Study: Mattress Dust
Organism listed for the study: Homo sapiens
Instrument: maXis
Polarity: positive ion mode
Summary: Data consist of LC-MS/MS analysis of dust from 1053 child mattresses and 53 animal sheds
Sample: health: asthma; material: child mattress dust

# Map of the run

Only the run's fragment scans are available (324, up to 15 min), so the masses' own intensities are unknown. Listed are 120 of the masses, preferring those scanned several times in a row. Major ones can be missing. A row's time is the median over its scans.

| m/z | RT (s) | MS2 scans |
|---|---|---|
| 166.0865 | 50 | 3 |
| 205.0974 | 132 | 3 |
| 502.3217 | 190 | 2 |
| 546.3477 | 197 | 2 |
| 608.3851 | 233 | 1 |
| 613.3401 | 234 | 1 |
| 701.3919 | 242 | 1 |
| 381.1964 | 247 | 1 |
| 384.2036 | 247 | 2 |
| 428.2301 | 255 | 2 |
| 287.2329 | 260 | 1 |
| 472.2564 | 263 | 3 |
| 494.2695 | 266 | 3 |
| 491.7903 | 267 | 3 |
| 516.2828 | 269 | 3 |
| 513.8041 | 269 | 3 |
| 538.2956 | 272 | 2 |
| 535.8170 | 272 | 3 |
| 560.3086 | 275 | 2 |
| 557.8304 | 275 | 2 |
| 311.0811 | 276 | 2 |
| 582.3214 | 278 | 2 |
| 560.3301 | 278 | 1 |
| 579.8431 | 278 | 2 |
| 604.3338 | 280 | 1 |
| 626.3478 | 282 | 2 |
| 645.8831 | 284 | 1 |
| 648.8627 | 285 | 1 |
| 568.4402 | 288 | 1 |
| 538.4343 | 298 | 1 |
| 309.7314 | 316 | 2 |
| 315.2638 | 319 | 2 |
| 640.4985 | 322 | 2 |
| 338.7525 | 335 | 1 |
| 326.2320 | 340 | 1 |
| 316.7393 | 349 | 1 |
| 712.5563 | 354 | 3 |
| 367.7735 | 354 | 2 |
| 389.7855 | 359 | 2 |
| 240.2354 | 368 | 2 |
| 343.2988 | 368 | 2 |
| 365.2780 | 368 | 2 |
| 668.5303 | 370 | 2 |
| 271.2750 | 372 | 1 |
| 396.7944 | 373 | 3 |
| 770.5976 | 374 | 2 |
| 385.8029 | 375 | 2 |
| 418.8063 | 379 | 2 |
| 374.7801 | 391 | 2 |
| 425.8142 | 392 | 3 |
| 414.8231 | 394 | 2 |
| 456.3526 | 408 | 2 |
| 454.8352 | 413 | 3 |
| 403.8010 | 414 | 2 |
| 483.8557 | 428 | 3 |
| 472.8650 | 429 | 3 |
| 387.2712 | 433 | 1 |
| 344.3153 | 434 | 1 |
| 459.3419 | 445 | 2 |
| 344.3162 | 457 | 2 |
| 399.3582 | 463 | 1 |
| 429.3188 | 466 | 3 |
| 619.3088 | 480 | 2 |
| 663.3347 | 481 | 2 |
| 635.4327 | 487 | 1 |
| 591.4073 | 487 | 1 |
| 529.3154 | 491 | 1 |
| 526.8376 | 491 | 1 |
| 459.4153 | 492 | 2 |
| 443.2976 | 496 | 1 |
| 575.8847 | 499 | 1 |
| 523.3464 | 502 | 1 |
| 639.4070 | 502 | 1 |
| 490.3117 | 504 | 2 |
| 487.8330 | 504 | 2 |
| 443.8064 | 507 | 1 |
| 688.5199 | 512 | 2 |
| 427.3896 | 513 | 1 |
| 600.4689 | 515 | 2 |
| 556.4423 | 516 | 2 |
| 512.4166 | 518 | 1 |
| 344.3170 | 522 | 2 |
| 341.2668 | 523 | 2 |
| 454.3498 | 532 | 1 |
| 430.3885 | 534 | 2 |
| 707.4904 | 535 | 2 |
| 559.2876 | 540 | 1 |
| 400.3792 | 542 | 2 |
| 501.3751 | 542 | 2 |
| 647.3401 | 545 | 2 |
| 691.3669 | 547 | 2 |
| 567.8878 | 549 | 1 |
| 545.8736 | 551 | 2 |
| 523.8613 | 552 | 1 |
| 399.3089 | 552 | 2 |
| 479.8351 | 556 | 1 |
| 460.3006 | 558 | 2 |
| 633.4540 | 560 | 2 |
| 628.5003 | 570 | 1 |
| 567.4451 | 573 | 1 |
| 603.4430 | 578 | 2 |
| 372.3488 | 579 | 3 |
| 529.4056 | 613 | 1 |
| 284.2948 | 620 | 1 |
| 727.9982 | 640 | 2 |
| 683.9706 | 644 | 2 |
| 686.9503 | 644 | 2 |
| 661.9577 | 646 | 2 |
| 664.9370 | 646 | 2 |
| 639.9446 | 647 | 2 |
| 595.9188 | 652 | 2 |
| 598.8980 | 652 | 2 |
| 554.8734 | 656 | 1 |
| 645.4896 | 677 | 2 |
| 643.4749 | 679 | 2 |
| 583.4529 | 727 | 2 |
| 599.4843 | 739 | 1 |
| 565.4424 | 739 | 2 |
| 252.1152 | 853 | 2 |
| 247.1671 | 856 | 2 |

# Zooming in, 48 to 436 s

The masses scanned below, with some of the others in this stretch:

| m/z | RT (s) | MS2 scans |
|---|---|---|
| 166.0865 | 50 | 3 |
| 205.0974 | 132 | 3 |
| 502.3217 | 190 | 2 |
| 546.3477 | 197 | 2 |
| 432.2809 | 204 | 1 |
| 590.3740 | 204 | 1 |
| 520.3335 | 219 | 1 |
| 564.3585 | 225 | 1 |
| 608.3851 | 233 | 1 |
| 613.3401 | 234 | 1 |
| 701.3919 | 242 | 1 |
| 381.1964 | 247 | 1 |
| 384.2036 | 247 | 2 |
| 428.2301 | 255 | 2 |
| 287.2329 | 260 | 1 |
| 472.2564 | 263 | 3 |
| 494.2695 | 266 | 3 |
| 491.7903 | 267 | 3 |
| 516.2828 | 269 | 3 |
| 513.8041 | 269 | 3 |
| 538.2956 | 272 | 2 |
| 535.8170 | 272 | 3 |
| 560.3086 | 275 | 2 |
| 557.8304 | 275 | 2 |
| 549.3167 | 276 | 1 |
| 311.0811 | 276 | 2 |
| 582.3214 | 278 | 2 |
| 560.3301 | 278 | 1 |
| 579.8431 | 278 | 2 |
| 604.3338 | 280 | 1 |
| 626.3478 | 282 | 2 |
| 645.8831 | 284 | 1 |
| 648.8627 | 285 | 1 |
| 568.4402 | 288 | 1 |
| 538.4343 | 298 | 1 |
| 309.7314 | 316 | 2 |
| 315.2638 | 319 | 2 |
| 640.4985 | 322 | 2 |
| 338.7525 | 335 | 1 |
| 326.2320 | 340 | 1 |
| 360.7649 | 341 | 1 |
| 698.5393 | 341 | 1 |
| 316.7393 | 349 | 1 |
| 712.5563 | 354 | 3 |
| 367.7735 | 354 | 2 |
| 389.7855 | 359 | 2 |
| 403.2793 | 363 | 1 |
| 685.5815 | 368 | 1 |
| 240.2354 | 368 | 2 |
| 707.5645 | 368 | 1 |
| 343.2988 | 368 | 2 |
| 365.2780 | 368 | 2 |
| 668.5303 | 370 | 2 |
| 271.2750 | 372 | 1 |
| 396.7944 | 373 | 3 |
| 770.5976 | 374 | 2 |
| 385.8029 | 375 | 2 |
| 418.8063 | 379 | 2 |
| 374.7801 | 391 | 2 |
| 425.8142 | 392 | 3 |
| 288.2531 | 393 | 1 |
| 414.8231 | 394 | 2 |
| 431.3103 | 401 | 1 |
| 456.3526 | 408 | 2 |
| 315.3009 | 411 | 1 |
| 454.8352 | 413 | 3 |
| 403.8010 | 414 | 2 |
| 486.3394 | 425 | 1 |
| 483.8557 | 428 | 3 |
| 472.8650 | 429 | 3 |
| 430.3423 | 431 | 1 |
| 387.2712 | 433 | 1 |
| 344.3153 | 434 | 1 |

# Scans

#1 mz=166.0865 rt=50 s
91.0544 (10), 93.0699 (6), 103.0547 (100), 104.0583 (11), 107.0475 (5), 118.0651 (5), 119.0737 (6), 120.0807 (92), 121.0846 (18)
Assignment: Phenylalanine, NC(Cc1ccccc1)C(=O)O; C9H11NO2, [M+H]+. No standard was run. Class: Carboxylic acids and derivatives.
Candidates for C9H11NO2 [M+H]+, with the chance of each: Phenylalanine, NC(Cc1ccccc1)C(=O)O: 0.92 | not listed: 0.08
Peak assignments: 120.0807 C8H10N+ phenylalanine immonium | 118.0651 C8H8N+ (loss of CH4O2) | 107.0475 C7H7O+ (loss of C2H5NO) | 103.0547 C8H7+ (loss of CH5NO2) | 93.0699 C7H9+ (loss of C2H3NO2) | 91.0544 C7H7+ benzyl/tropylium

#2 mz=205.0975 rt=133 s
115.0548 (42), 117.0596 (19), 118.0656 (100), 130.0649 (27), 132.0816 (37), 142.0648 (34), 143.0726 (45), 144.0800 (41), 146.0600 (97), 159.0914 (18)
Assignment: Tryptophan, C11H12N2O2, [M+H]+, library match (level 2). SMILES NC(Cc1c[nH]c2ccccc12)C(=O)O. Compound class: Organoheterocyclic compounds / Indoles and derivatives.
Peak assignments: 159.0914 C10H11N2+ tryptophan immonium | 146.0600 C9H8NO+ (loss of C2H5NO) | 144.0800 C10H10N+ (loss of CH3NO2) | 142.0648 C10H8N+ (loss of CH5NO2) | 132.0816 C9H10N+ (loss of C2H3NO2) | 130.0649 C9H8N+ indolylmethyl (quinolinium) | 118.0656 C8H8N+ (loss of C3H5NO2) | 115.0548 C9H7+ (loss of C2H6N2O2)

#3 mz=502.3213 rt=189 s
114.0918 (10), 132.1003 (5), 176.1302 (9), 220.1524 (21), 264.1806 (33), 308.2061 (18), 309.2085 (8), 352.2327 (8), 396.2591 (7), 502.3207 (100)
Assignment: Ion formula probably C22H48NO11+.
Candidates for C22H47NO11 [M+H]+, with the chance of each: OCCOCCOCCOCCNCCOCCOCCOCCOCCOCCOCCO: 0.09 | OCCOCCOCCOCCOCCNCCOCCOCCOCCOCCOCCO: 0.07 | OCCOCCOCCOCCOCCN(CCO)CCOCCOCCOCCOCCO (in silico): 0.03 | OCCOCCOCCOCCN(CCOCCOCCO)CCOCCOCCOCCO (in silico): 0.03 | not listed: 0.78
Peak assignments: 502.3207 precursor | 396.2591 C18H38NO8+ | 352.2327 C16H34NO7+ | 308.2061 C14H30NO6+ | 264.1806 C12H26NO5+ | 220.1524 C10H22NO4+ | 132.1003 C6H14NO2+ | 114.0918 C6H12NO+

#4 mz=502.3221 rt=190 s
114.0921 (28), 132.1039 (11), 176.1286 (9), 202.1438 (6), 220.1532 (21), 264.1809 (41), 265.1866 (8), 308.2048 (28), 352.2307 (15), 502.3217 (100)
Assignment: Ion formula probably C22H48NO11+.
Candidates for C22H47NO11 [M+H]+, with the chance of each: OCCOCCOCCOCCNCCOCCOCCOCCOCCOCCOCCO: 0.09 | OCCOCCOCCOCCOCCNCCOCCOCCOCCOCCOCCO: 0.07 | OCCOCCOCCOCCOCCN(CCO)CCOCCOCCOCCOCCO (in silico): 0.03 | OCCOCCOCCOCCN(CCOCCOCCO)CCOCCOCCOCCO (in silico): 0.03 | not listed: 0.78
Peak assignments: 502.3217 precursor | 352.2307 C16H34NO7+ | 308.2048 C14H30NO6+ | 264.1809 C12H26NO5+ | 220.1532 C10H22NO4+ | 202.1438 C10H20NO3+ | 176.1286 C8H18NO3+ | 114.0921 C6H12NO+

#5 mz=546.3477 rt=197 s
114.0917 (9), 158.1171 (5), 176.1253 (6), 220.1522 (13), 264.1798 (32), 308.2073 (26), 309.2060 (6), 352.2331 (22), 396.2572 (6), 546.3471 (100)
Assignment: C24H52NO12+; most likely C24H51NO12 as [M+H]+. No structure assigned.
Candidates for C24H51NO12 [M+H]+, with the chance of each: OCCOCCOCCOCCOCCOCCNCCOCCOCCOCCOCCOCCO: 0.10 | OCCOCCOCCOCCNCCOCCOCCOCCOCCOCCOCCOCCO: 0.08 | OCCOCCOCCOCCOCCNCCOCCOCCOCCOCCOCCOCCO: 0.05 | not listed: 0.77
Peak assignments: 546.3471 precursor | 396.2572 C18H38NO8+ | 352.2331 C16H34NO7+ | 308.2073 C14H30NO6+ | 264.1798 C12H26NO5+ | 220.1522 C10H22NO4+ | 158.1171 C8H16NO2+ | 114.0917 C6H12NO+

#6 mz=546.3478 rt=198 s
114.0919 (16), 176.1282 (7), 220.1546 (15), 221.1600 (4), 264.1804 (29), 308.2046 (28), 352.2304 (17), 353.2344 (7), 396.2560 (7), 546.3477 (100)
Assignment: C24H52NO12+; most likely C24H51NO12 as [M+H]+. No structure assigned.
Candidates for C24H51NO12 [M+H]+, with the chance of each: OCCOCCOCCOCCOCCOCCNCCOCCOCCOCCOCCOCCO: 0.10 | OCCOCCOCCOCCNCCOCCOCCOCCOCCOCCOCCOCCO: 0.08 | OCCOCCOCCOCCOCCNCCOCCOCCOCCOCCOCCOCCO: 0.05 | not listed: 0.77
Peak assignments: 546.3477 precursor | 396.2560 C18H38NO8+ | 352.2304 C16H34NO7+ | 308.2046 C14H30NO6+ | 264.1804 C12H26NO5+ | 220.1546 C10H22NO4+ | 176.1282 C8H18NO3+ | 114.0919 C6H12NO+

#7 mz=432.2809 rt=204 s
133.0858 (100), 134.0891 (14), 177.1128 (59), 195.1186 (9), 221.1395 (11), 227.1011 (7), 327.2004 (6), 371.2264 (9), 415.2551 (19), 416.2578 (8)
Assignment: Nonaethylene glycol, OCCOCCOCCOCCOCCOCCOCCOCCOCCO; C18H38O10, [M+NH4]+. No standard was run. Class: Organooxygen compounds.
Candidates for C18H38O10 [M+NH4]+, with the chance of each: Nonaethylene glycol, OCCOCCOCCOCCOCCOCCOCCOCCOCCO: 0.90 | not listed: 0.10
Peak assignments: 415.2551 C18H39O10+ (loss of NH3) | 371.2264 C16H35O9+ (loss of C2H7NO) | 327.2004 C14H31O8+ | 221.1395 C10H21O5+ | 195.1186 C15H15+

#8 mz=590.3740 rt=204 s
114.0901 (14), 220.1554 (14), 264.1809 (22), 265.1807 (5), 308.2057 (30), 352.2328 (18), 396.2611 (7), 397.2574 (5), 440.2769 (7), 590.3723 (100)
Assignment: Ion formula probably C26H56NO13+.
Candidates for C26H55NO13 [M+H]+, with the chance of each: OCCOCCOCCOCCOCCOCCNCCOCCOCCOCCOCCOCCOCCO: 0.06 | NCCOCCOCCOCCOCCOCCOCCOCCOCCOCCOCCOCCOCCO: 0.05 | not listed: 0.89
Peak assignments: 590.3723 precursor | 396.2611 C18H38NO8+ | 352.2328 C16H34NO7+ | 308.2057 C14H30NO6+ | 265.1807 C16H25O3+ | 264.1809 C12H26NO5+ | 220.1554 C10H22NO4+ | 114.0901 C6H12NO+

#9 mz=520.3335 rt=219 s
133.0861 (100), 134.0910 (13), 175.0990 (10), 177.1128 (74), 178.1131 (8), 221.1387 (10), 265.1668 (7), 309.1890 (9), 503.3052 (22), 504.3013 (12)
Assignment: [M+NH4]+ of C22H46O12, probably undecaethylene glycol, OCCOCCOCCOCCOCCOCCOCCOCCOCCOCCOCCO. Class: Organooxygen compounds. This scan alone may not settle the call.
Candidates for C22H46O12 [M+NH4]+, with the chance of each: undecaethylene glycol, OCCOCCOCCOCCOCCOCCOCCOCCOCCOCCOCCO: 0.80 | not listed: 0.20
Peak assignments: 504.3013 C21H46NO12+ (loss of CH4) | 503.3052 C22H47O12+ (loss of NH3) | 221.1387 C10H21O5+

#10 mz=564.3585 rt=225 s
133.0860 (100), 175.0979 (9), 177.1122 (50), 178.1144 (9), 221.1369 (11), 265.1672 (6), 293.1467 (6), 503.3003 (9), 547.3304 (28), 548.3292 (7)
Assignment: [M+NH4]+ of C24H50O13, probably dodecaethylene glycol, OCCOCCOCCOCCOCCOCCOCCOCCOCCOCCOCCOCCO. Class: Organooxygen compounds.
Candidates for C24H50O13 [M+NH4]+, with the chance of each: dodecaethylene glycol, OCCOCCOCCOCCOCCOCCOCCOCCOCCOCCOCCOCCO: 0.82 | not listed: 0.18
Peak assignments: 548.3292 C23H50NO13+ (loss of CH4) | 547.3304 C24H51O13+ (loss of NH3) | 503.3003 C22H47O12+ (loss of C2H7NO) | 221.1369 C10H21O5+ | 175.0979 C8H15O4+

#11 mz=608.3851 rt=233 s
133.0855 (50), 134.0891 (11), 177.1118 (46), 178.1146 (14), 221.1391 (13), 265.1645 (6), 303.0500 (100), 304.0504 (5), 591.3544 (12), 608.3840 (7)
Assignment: Ion formula probably C26H58NO14+.

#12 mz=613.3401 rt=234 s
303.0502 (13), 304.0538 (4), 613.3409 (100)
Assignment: Ion formula C26H54NaO14+; adduct and structure open. Another ion of the same compound would help confirm this.

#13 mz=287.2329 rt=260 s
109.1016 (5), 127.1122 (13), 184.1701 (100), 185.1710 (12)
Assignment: [M+H]+ of C15H30N2O3, probably carboxymethyl-dimethyl-[3-(octanoylamino)propyl]azanium, CCCCCCCC(=O)NCCC[N+](C)(C)CC(=O)[O-].
Candidates for C15H30N2O3 [M+H]+, with the chance of each: carboxymethyl-dimethyl-[3-(octanoylamino)propyl]azanium, CCCCCCCC(=O)NCCC[N+](C)(C)CC(=O)[O-]: 0.82 | not listed: 0.18
Peak assignments: 184.1701 C11H22NO+ | 127.1122 C8H15O+ | 109.1016 C8H13+

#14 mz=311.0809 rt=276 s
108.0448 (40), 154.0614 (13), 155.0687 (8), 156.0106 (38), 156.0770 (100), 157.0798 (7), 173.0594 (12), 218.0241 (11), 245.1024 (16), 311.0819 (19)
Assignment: [M+H]+ of C12H14N4O4S, probably Sulfadimethoxine, COc1cc(NS(=O)(=O)c2ccc(N)cc2)nc(OC)n1. Class: Benzene and substituted derivatives.
Candidates for C12H14N4O4S [M+H]+, with the chance of each: Sulfadimethoxine, COc1cc(NS(=O)(=O)c2ccc(N)cc2)nc(OC)n1: 0.79 | sulphamoprine, COc1cc(OC)nc(NS(=O)(=O)c2ccc(N)cc2)n1: 0.09 | Sulfadoxine, COc1ncnc(NS(=O)(=O)c2ccc(N)cc2)c1OC: 0.05 | not listed: 0.07
Peak assignments: 311.0819 precursor | 245.1024 C12H13N4O2+ (loss of H2O2S) | 218.0241 C6H8N3O4S+ (loss of C6H7N) | 156.0770 C6H10N3O2+ | 156.0106 C6H6NO2S+ | 154.0614 C6H8N3O2+ | 108.0448 C6H6NO+

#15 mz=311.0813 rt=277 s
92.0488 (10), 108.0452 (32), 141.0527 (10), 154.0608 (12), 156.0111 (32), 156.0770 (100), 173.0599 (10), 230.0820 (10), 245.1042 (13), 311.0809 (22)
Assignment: [M+H]+ of C12H14N4O4S, probably Sulfadimethoxine, COc1cc(NS(=O)(=O)c2ccc(N)cc2)nc(OC)n1. Class: Benzene and substituted derivatives.
Candidates for C12H14N4O4S [M+H]+, with the chance of each: Sulfadimethoxine, COc1cc(NS(=O)(=O)c2ccc(N)cc2)nc(OC)n1: 0.78 | sulphamoprine, COc1cc(OC)nc(NS(=O)(=O)c2ccc(N)cc2)n1: 0.09 | Sulfadoxine, COc1ncnc(NS(=O)(=O)c2ccc(N)cc2)c1OC: 0.05 | not listed: 0.08
Peak assignments: 311.0809 precursor | 245.1042 C12H13N4O2+ (loss of H2O2S) | 156.0770 C6H10N3O2+ | 156.0111 C6H6NO2S+ | 154.0608 C6H8N3O2+ | 108.0452 C6H6NO+ | 92.0488 C6H6N+

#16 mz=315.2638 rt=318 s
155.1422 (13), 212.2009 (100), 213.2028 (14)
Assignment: Tentatively 2-[3-(decanoylamino)propyl-dimethylazaniumyl]acetate, CCCCCCCCCC(=O)NCCC[N+](C)(C)CC(=O)[O-] (C17H34N2O3, [M+H]+).
Candidates for C17H34N2O3 [M+H]+, with the chance of each: 2-[3-(decanoylamino)propyl-dimethylazaniumyl]acetate, CCCCCCCCCC(=O)NCCC[N+](C)(C)CC(=O)[O-]: 0.54 | not listed: 0.46
Peak assignments: 212.2009 C13H26NO+ | 155.1422 C10H19O+

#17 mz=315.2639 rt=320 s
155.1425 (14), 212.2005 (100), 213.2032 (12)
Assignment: Tentatively 2-[3-(decanoylamino)propyl-dimethylazaniumyl]acetate, CCCCCCCCCC(=O)NCCC[N+](C)(C)CC(=O)[O-] (C17H34N2O3, [M+H]+).
Candidates for C17H34N2O3 [M+H]+, with the chance of each: 2-[3-(decanoylamino)propyl-dimethylazaniumyl]acetate, CCCCCCCCCC(=O)NCCC[N+](C)(C)CC(=O)[O-]: 0.54 | not listed: 0.46
Peak assignments: 212.2005 C13H26NO+ | 155.1425 C10H19O+

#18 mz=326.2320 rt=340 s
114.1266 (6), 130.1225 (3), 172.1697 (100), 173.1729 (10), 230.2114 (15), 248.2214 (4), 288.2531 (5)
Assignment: Ion formula probably C18H32NO4+.
Peak assignments: 230.2114 C13H28NO2+ (loss of C5H4O2) | 172.1697 C10H22NO+ | 114.1266 C7H16N+

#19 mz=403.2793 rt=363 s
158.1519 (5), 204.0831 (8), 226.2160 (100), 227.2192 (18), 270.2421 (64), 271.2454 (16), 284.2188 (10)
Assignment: Ion formula probably C20H39N2O6+. Class: Carboxylic acids and derivatives.
Candidates for C20H38N2O6 [M+H]+, with the chance of each: CCCCCCCCCCCC(=O)N(CCO)CCN(CC(=O)O)CC(=O)O: 0.28 | CCCCCCCCCCCC(=O)NCCN(CCOCC(=O)O)CC(=O)O: 0.10 | not listed: 0.62
Peak assignments: 284.2188 C16H30NO3+ | 270.2421 C16H32NO2+ | 226.2160 C14H28NO+

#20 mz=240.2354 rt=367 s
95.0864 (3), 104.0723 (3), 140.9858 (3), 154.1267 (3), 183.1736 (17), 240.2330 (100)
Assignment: By mass alone: 95.0864 C7H11+.

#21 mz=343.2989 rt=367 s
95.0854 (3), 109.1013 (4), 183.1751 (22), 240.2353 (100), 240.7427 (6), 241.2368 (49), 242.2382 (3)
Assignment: Ion formula C19H39N2O3+; adduct and structure open. Another ion of the same compound would help confirm this. Some main peaks are unassigned, so the spectrum may be mixed.

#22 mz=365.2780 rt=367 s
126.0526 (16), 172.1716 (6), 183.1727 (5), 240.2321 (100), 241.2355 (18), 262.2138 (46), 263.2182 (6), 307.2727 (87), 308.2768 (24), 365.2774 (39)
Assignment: [M+Na]+ of C19H38N2O3: Lauramidopropyl betaine, CCCCCCCCCCCC(=O)NCCC[N+](C)(C)CC(=O)[O-], or an isomer much like it.
Peak assignments: 365.2774 precursor | 240.2321 C15H30NO+ | 183.1727 C12H23O+ | 126.0526 C4H9NNaO2+

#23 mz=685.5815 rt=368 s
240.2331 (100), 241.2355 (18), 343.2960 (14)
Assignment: Comes out with scan 22, and together they fit one molecule, C19H38N2O3, as [M+Na]+ there and [2M+H]+ here. The ion is then C38H77N4O6+.
Peak assignments: 240.2331 C15H30NO+

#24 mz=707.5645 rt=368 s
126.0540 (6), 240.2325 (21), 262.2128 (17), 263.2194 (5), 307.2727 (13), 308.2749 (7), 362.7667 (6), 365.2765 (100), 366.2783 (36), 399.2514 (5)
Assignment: Comes out with scan 22, and the two masses fit one molecule, C19H38N2O3, as [M+Na]+ there and [2M+Na]+ here. The ion is then C38H76N4NaO6+.
Peak assignments: 399.2514 C20H35N2O6+ | 240.2325 C15H30NO+

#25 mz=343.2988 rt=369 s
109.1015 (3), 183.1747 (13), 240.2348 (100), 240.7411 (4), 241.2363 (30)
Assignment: Appears at about the same time as scan 22, and the two masses fit one molecule, C19H38N2O3, as [M+Na]+ there and [M+H]+ here. So this ion is probably C19H39N2O3+.
Peak assignments: 240.2348 C15H30NO+ | 183.1747 C12H23O+

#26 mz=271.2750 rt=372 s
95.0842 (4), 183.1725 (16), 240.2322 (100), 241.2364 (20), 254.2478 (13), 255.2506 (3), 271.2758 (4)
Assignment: [M+H]+ of C16H34N2O; a weak lead is N-[3-(methylamino)propyl]dodecanamide, CCCCCCCCCCCC(=O)NCCCNC or something close to it.
Peak assignments: 271.2758 precursor | 254.2478 C16H32NO+ (loss of NH3) | 240.2322 C15H30NO+ (loss of CH5N) | 183.1725 C12H23O+ (loss of C4H12N2) | 95.0842 C7H11+

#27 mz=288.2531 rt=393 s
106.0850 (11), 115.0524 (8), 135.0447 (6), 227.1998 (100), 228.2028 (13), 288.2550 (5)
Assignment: [M+H]+ of C16H33NO3; a weak lead is Lauryl diethanolamide, CCCCCCCCCCCC(=O)N(CCO)CCO or something close to it. Class: Fatty Acyls.
Peak assignments: 288.2550 precursor | 227.1998 C14H27O2+ (loss of C2H7NO) | 106.0850 C4H12NO2+

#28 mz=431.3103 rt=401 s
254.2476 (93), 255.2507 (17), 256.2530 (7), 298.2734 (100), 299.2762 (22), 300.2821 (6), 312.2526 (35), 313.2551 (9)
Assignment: C22H43N2O6+; most likely C22H42N2O6 as [M+H]+. No structure assigned. Class: Carboxylic acids and derivatives. This scan alone may not settle the call.
Candidates for C22H42N2O6 [M+H]+, with the chance of each: CCCCCCCCCCCCCC(=O)N(CCO)CCN(CC(=O)O)CC(=O)O: 0.37 | CCCCCCCCCCCCCCN(CCN(CC(=O)O)CC(=O)O)CC(=O)O: 0.07 | not listed: 0.56
Peak assignments: 312.2526 C18H34NO3+ | 298.2734 C18H36NO2+ | 254.2476 C16H32NO+

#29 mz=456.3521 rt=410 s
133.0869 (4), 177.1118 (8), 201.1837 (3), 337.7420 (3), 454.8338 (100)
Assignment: Ion formula C22H50NO8+; adduct and structure open. This scan alone may not settle the call. Some main peaks are unassigned, so the spectrum may be mixed.

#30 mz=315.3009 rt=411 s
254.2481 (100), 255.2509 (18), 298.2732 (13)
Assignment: C18H39N2O2+; most likely C18H38N2O2 as [M+H]+. No structure assigned.
Peak assignments: 298.2732 C18H36NO2+ (loss of NH3) | 254.2481 C16H32NO+ (loss of C2H7NO)

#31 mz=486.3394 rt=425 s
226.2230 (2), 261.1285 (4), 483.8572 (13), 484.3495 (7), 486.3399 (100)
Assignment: Ion formula C24H49NNaO7+; adduct and structure open. Another ion of the same compound would help confirm this.

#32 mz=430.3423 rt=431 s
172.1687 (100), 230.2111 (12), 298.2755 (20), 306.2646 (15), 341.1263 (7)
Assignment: Formula candidates: C26H44N3O2+, score 0.42.

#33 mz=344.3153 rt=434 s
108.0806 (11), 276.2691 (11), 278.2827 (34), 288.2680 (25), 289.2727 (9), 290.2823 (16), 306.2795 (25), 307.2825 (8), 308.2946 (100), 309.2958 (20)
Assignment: C20H42NO3+; most likely C20H41NO3 as [M+H]+. No structure assigned.
Peak assignments: 308.2946 C20H38NO+ (loss of 2 H2O) | 290.2823 C20H36N+ (loss of 3 H2O) | 278.2827 C19H36N+ | 276.2691 C19H34N+ | 108.0806 C7H10N+

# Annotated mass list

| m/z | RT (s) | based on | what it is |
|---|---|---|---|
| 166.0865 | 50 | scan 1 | Phenylalanine, C9H11NO2 [M+H]+ |
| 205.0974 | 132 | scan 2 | putatively Tryptophan, C11H12N2O2 [M+H]+ |
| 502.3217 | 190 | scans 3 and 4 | tentatively C22H48NO11+ |
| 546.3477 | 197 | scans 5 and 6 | probably C24H51NO12 [M+H]+ |
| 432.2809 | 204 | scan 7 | Nonaethylene glycol, C18H38O10 [M+NH4]+, usually a lab contaminant |
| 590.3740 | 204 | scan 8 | tentatively C26H56NO13+ |
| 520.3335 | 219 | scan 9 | likely undecaethylene glycol, C22H46O12 [M+NH4]+, usually a lab contaminant |
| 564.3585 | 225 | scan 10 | likely dodecaethylene glycol, C24H50O13 [M+NH4]+, usually a lab contaminant |
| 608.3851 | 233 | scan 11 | tentatively C26H58NO14+ |
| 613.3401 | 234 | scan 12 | probably C26H54NaO14+ |
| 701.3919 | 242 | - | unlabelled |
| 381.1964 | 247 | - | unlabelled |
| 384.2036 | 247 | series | likely a PEG-type polymer or detergent, one of a series 44.026 Da apart in neutral mass |
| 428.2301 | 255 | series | likely a PEG-type polymer or detergent, one of a series 44.026 Da apart in neutral mass |
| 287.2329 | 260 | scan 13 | likely carboxymethyl-dimethyl-[3-(octanoylamino)propyl]azanium, C15H30N2O3 [M+H]+, usually a lab contaminant |
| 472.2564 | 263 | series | likely a PEG-type polymer or detergent, one of a series 44.026 Da apart in neutral mass |
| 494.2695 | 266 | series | likely a PEG-type polymer or detergent, one of a series 44.026 Da apart in neutral mass |
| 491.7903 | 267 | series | likely a PEG-type polymer or detergent, one of a series 44.026 Da apart in neutral mass |
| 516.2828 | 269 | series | likely a PEG-type polymer or detergent, one of a series 44.026 Da apart in neutral mass |
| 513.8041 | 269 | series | likely a PEG-type polymer or detergent, one of a series 44.026 Da apart in neutral mass |
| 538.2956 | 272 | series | likely a PEG-type polymer or detergent, one of a series 44.026 Da apart in neutral mass |
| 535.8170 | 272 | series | likely a PEG-type polymer or detergent, one of a series 44.026 Da apart in neutral mass |
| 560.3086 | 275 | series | likely a PEG-type polymer or detergent, one of a series 44.026 Da apart in neutral mass |
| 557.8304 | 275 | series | likely a PEG-type polymer or detergent, one of a series 44.026 Da apart in neutral mass |
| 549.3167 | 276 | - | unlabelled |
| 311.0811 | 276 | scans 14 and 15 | likely Sulfadimethoxine, C12H14N4O4S [M+H]+, often an added standard |
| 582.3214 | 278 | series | likely a PEG-type polymer or detergent, one of a series 44.026 Da apart in neutral mass |
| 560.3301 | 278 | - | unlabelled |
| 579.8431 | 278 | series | likely a PEG-type polymer or detergent, one of a series 44.026 Da apart in neutral mass |
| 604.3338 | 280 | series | likely a PEG-type polymer or detergent, one of a series 44.026 Da apart in neutral mass |
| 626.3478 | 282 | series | likely a PEG-type polymer or detergent, one of a series 44.026 Da apart in neutral mass |
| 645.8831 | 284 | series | likely a PEG-type polymer or detergent, one of a series 44.026 Da apart in neutral mass |
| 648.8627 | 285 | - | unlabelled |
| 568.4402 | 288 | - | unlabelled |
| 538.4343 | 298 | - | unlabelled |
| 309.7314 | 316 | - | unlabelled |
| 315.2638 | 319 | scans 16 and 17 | tentatively 2-[3-(decanoylamino)propyl-dimethylazaniumyl]acetate, C17H34N2O3 [M+H]+, usually a lab contaminant |
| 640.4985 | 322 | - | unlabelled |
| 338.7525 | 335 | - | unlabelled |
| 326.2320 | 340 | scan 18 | tentatively C18H32NO4+ |
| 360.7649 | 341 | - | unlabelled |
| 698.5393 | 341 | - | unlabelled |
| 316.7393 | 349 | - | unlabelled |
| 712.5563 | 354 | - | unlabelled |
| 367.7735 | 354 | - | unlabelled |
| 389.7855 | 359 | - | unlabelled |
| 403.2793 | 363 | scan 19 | tentatively C20H39N2O6+ |
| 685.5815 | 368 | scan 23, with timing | probably [2M+H]+ of the molecule that gives 365.2780 (Lauramidopropyl betaine or an isomer), usually a lab contaminant |
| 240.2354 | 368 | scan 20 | unlabelled |
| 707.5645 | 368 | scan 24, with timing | probably [2M+Na]+ of the molecule that gives 365.2780 (Lauramidopropyl betaine or an isomer), usually a lab contaminant |
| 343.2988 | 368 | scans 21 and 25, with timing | probably [M+H]+ of the molecule that gives 365.2780 (Lauramidopropyl betaine or an isomer), usually a lab contaminant |
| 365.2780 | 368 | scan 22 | Lauramidopropyl betaine or an isomer, C19H38N2O3 [M+Na]+, usually a lab contaminant |
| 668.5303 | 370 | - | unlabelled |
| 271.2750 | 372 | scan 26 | tentatively N-[3-(methylamino)propyl]dodecanamide or an isomer, C16H34N2O [M+H]+, usually a lab contaminant |
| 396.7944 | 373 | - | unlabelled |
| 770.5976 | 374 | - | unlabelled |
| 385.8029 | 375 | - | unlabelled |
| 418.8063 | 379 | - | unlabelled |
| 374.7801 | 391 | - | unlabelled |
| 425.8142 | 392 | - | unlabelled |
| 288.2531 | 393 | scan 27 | tentatively Lauryl diethanolamide or an isomer, C16H33NO3 [M+H]+, usually a lab contaminant |
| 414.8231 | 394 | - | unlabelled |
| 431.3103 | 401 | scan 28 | probably C22H42N2O6 [M+H]+ |
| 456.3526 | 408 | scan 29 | probably C22H50NO8+ (the spectrum may be mixed) |
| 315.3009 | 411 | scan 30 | probably C18H38N2O2 [M+H]+ |
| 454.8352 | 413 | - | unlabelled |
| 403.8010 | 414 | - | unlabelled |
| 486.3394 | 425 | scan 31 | probably C24H49NNaO7+ |
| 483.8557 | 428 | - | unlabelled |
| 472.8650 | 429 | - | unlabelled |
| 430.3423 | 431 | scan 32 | unlabelled |
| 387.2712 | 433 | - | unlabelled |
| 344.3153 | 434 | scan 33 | probably C20H41NO3 [M+H]+ |

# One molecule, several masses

- At 368 s, 4 masses probably come from one molecule, Lauramidopropyl betaine or an isomer (C19H38N2O3), usually a lab contaminant: 365.2780 [M+Na]+, 343.2988 [M+H]+, 685.5815 [2M+H]+ and 707.5645 [2M+Na]+.